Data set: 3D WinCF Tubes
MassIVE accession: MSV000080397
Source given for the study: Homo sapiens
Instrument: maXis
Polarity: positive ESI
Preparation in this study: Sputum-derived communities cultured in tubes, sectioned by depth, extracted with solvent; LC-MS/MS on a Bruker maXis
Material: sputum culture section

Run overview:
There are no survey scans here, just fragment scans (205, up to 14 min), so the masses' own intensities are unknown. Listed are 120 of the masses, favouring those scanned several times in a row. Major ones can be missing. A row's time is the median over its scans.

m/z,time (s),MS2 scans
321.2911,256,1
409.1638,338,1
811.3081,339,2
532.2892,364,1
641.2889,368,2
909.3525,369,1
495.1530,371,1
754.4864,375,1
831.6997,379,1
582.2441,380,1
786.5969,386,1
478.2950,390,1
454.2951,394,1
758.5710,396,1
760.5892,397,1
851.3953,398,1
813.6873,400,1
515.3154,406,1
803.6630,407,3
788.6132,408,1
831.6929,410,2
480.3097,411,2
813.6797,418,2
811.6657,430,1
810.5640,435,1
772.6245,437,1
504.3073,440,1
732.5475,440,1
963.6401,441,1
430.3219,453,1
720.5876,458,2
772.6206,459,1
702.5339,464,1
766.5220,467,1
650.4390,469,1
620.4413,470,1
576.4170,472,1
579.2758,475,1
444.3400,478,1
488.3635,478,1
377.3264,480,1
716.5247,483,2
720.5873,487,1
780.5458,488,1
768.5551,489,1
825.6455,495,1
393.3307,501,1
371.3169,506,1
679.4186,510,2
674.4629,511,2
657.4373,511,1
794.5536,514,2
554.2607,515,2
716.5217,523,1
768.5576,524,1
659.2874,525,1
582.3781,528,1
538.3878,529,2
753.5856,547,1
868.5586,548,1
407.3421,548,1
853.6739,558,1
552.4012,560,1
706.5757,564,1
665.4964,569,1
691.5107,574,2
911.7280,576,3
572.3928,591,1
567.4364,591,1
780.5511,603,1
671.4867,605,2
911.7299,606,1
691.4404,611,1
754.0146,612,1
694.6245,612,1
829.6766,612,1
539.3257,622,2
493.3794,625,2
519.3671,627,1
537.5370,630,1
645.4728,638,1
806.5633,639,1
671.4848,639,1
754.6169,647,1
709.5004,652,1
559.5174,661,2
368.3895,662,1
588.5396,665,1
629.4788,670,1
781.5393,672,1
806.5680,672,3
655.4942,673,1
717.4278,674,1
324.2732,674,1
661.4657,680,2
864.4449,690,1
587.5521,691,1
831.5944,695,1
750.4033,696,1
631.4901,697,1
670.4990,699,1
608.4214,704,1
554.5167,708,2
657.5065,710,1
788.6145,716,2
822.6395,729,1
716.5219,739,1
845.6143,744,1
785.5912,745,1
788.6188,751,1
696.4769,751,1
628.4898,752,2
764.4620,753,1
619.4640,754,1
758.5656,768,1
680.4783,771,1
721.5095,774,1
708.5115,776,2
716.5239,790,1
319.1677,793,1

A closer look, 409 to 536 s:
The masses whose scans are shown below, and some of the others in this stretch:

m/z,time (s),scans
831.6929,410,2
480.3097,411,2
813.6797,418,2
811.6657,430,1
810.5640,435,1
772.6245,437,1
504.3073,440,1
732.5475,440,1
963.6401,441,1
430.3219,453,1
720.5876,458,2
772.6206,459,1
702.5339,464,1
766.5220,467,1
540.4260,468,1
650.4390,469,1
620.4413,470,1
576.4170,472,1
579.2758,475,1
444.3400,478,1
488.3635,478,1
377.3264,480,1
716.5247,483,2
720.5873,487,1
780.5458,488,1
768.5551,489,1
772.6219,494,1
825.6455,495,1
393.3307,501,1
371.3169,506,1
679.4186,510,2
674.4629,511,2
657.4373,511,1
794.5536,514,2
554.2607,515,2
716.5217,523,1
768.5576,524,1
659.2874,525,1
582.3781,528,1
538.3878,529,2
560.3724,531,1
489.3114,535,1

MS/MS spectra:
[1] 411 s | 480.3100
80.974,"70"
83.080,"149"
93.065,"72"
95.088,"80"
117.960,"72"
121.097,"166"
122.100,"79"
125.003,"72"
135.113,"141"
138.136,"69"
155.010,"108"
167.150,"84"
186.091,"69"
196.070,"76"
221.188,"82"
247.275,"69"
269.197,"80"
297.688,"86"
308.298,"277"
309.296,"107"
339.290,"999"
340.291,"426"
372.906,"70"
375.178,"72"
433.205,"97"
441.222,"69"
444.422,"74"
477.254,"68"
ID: Ion formula C23H47NO7P+; adduct and structure open.

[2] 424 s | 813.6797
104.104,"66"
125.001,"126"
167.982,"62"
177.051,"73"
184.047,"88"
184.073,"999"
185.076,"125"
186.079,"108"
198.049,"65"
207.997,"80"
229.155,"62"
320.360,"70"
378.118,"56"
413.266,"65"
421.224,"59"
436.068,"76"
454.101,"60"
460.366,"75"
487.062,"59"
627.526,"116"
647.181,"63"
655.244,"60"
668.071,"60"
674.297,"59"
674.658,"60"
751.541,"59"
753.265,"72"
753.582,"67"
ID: [M+H]+ of SM 42:2;O2, C47H93N2O6P (rule-based lipid annotation). Only the total of carbons and double bonds is known.

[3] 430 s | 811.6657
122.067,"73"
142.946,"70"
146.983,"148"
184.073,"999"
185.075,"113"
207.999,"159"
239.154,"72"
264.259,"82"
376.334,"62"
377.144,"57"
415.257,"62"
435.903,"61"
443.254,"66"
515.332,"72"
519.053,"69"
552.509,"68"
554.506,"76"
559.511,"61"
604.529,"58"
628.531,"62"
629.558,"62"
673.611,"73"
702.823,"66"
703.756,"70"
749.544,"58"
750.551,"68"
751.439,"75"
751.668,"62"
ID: C47H92N2O6P+; most likely C47H91N2O6P as [M+H]+. No structure assigned.

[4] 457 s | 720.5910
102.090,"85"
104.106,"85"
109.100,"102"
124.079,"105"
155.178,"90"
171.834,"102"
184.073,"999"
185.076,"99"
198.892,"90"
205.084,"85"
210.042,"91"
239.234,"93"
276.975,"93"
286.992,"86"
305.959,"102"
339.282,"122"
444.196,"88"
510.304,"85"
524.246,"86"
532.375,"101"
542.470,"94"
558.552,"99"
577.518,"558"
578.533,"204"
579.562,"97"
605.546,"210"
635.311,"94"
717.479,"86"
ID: [M+H]+ of PC O-32:0, C40H82NO7P (rule-based lipid annotation).

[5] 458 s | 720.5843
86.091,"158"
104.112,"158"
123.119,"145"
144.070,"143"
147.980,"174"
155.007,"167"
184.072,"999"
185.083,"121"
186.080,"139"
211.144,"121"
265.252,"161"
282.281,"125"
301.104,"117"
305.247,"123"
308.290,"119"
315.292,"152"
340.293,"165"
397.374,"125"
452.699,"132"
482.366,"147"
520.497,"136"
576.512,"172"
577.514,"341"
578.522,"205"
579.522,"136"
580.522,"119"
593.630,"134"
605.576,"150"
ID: Tentatively the lipid PC O-32:0 (C40H82NO7P, [M+H]+). This scan alone may not settle the call.

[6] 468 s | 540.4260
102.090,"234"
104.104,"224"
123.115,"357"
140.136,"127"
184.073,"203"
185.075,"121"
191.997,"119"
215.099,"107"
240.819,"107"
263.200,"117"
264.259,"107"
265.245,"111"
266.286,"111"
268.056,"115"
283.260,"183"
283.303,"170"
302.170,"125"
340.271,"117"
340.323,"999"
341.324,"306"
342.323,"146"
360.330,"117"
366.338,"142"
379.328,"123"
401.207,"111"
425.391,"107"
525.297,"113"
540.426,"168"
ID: Tentative composition C31H58NO6+.

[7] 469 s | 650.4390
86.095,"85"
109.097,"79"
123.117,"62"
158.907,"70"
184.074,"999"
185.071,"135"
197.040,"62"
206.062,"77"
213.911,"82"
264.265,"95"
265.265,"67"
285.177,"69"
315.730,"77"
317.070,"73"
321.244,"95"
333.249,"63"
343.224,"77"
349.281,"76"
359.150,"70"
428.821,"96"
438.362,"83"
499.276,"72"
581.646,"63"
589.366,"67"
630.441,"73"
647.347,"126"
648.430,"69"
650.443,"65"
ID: Tentatively the lipid PC 25:1;O (C33H64NO9P, [M+H]+).

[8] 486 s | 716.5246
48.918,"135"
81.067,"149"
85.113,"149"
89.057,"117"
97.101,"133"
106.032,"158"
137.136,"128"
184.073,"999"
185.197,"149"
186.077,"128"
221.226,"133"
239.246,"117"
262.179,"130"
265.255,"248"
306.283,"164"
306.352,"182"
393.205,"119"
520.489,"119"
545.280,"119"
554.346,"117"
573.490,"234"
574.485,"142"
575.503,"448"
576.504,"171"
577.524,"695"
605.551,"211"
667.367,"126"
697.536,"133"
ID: Tentative composition C39H75NO8P+.

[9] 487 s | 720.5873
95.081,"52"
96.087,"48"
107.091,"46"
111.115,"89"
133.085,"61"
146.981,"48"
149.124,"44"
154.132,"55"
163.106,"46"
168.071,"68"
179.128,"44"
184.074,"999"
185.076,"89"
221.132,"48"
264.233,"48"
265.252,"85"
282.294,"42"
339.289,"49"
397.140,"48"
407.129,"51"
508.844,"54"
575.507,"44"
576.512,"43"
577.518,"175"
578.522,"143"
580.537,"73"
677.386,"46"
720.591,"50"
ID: Likely the lipid PC O-32:0 (C40H82NO7P, [M+H]+).

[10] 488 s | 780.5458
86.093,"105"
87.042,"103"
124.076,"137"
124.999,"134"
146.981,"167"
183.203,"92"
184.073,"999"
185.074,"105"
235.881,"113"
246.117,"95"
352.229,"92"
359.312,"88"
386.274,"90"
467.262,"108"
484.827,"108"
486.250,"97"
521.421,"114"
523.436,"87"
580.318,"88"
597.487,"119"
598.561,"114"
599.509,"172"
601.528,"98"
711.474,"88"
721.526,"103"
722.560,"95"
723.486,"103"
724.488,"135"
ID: Tentatively the lipid PC 36:5 (C44H78NO8P, [M+H]+). This scan alone may not settle the call.

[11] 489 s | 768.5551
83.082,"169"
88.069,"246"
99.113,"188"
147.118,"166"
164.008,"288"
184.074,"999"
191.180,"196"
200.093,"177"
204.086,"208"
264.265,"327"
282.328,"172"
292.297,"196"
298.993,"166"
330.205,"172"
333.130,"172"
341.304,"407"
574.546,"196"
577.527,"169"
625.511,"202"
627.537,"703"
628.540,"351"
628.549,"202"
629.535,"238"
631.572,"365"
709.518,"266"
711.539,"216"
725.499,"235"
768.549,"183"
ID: Tentative composition C43H79NO8P+.

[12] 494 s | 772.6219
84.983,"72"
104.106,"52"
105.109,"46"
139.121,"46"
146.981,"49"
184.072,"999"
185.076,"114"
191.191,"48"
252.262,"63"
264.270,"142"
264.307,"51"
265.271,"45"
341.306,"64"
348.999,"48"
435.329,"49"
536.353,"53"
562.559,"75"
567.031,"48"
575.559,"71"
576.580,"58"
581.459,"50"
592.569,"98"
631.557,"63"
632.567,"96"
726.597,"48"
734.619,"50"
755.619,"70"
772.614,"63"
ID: C44H87NO7P+; most likely C44H86NO7P as [M+H]+. No structure assigned.

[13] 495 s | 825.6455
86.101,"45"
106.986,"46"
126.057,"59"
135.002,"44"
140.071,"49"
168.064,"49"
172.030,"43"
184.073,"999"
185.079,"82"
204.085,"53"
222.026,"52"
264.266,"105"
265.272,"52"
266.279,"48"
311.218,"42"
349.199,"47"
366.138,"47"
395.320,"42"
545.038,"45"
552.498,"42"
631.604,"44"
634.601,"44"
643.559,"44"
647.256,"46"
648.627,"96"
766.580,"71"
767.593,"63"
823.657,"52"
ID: Tentative composition C47H90N2O7P+.

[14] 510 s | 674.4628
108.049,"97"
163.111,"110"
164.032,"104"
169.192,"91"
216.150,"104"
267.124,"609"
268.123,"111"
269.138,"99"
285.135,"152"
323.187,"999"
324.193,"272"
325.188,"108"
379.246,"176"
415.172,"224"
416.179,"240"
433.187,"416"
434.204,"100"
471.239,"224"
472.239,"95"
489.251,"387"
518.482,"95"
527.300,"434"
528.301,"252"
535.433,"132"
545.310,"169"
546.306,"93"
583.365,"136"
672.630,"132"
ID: Tentative composition C39H64NO8+.

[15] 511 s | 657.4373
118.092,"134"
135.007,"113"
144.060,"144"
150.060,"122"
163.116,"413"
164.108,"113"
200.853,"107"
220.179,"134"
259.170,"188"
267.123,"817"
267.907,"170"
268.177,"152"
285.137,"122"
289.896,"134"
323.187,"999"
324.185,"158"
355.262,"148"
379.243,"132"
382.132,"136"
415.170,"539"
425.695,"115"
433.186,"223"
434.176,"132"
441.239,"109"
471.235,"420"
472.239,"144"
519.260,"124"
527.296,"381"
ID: Ion formula C39H61O8+; adduct and structure open. This scan alone may not settle the call.

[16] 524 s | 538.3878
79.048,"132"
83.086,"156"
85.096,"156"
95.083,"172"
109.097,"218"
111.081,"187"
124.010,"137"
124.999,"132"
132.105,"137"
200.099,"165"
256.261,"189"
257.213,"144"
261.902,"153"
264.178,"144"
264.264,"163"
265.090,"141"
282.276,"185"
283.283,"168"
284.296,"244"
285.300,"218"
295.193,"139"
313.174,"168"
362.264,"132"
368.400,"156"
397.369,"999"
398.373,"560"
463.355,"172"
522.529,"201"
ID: Tentative composition C27H57NO7P+.

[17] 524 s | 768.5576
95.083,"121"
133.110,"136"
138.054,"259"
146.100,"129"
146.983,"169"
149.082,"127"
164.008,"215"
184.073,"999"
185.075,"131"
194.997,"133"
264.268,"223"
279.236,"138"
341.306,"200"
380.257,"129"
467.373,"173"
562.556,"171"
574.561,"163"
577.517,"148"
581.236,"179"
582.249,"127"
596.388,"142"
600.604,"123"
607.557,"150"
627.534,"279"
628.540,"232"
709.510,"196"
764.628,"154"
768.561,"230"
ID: Tentative composition C43H79NO8P+.

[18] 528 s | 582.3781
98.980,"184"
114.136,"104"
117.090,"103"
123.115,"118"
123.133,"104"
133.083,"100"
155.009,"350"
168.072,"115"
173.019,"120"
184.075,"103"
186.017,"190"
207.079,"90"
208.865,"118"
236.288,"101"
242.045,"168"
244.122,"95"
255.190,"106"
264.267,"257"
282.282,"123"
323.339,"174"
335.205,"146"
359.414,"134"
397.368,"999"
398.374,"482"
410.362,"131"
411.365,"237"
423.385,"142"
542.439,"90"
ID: Tentatively the lipid LPS 22:0 (C28H56NO9P, [M+H]+).

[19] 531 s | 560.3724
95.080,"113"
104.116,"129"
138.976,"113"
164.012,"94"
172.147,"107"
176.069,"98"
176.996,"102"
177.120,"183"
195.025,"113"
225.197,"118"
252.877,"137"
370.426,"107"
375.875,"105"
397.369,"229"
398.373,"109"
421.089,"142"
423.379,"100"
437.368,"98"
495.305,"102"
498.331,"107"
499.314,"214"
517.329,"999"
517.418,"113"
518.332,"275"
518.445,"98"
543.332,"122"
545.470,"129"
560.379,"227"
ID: Ion formula C27H56NNaO7P+; adduct and structure open. This scan alone may not settle the call.

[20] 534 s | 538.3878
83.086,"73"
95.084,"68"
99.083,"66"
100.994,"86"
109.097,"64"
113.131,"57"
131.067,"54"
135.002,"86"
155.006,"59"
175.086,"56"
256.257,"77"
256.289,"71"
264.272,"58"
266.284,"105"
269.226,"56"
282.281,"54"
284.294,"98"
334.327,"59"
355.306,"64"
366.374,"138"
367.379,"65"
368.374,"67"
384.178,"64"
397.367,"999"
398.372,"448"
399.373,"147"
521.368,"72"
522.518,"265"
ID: Fragments are those of a lysophosphatidylethanolamine. Mass fits LPE 22:0, C27H56NO7P, as [M+H]+.

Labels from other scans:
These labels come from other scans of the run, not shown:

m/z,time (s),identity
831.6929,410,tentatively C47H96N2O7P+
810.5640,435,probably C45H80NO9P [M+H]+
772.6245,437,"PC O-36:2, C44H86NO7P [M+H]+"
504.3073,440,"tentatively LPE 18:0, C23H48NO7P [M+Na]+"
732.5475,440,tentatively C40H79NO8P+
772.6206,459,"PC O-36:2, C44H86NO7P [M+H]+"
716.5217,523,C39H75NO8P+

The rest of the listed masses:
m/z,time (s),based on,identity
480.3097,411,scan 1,C23H47NO7P+
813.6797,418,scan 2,"SM 42:2;O2, C47H93N2O6P [M+H]+"
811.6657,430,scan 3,probably C47H91N2O6P [M+H]+
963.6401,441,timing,probably [2M+H]+ of the molecule that gives 504.3073 (tentatively LPE 18:0)
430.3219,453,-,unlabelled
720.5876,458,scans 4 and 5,"PC O-32:0, C40H82NO7P [M+H]+"
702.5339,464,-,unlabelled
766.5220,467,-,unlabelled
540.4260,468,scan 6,tentatively C31H58NO6+
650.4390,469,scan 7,"tentatively PC 25:1;O, C33H64NO9P [M+H]+"
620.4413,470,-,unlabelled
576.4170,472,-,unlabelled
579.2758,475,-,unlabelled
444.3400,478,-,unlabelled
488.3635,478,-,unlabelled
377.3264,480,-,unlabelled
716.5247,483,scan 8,tentatively C39H75NO8P+
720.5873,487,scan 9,"likely PC O-32:0, C40H82NO7P [M+H]+"
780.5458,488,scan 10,"tentatively PC 36:5, C44H78NO8P [M+H]+"
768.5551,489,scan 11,tentatively C43H79NO8P+
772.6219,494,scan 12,probably C44H86NO7P [M+H]+
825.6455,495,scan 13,tentatively C47H90N2O7P+
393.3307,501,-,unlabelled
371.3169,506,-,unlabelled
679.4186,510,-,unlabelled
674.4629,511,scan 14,tentatively C39H64NO8+
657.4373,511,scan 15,probably C39H61O8+
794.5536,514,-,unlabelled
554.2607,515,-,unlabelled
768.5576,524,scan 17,tentatively C43H79NO8P+
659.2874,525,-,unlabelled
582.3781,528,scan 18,"tentatively LPS 22:0, C28H56NO9P [M+H]+"
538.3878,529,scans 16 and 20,"LPE 22:0, C27H56NO7P [M+H]+"
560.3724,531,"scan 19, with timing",probably [M+Na]+ of the molecule that gives 538.3878 (LPE 22:0)
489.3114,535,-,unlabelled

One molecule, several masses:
- At 440 s, 2 masses probably come from one molecule, tentatively LPE 18:0 (C23H48NO7P): 504.3073 [M+Na]+ and 963.6401 [2M+H]+.
- At 529 s, 2 masses probably come from one molecule, LPE 22:0 (C27H56NO7P): 538.3878 [M+H]+ and 560.3724 [M+Na]+.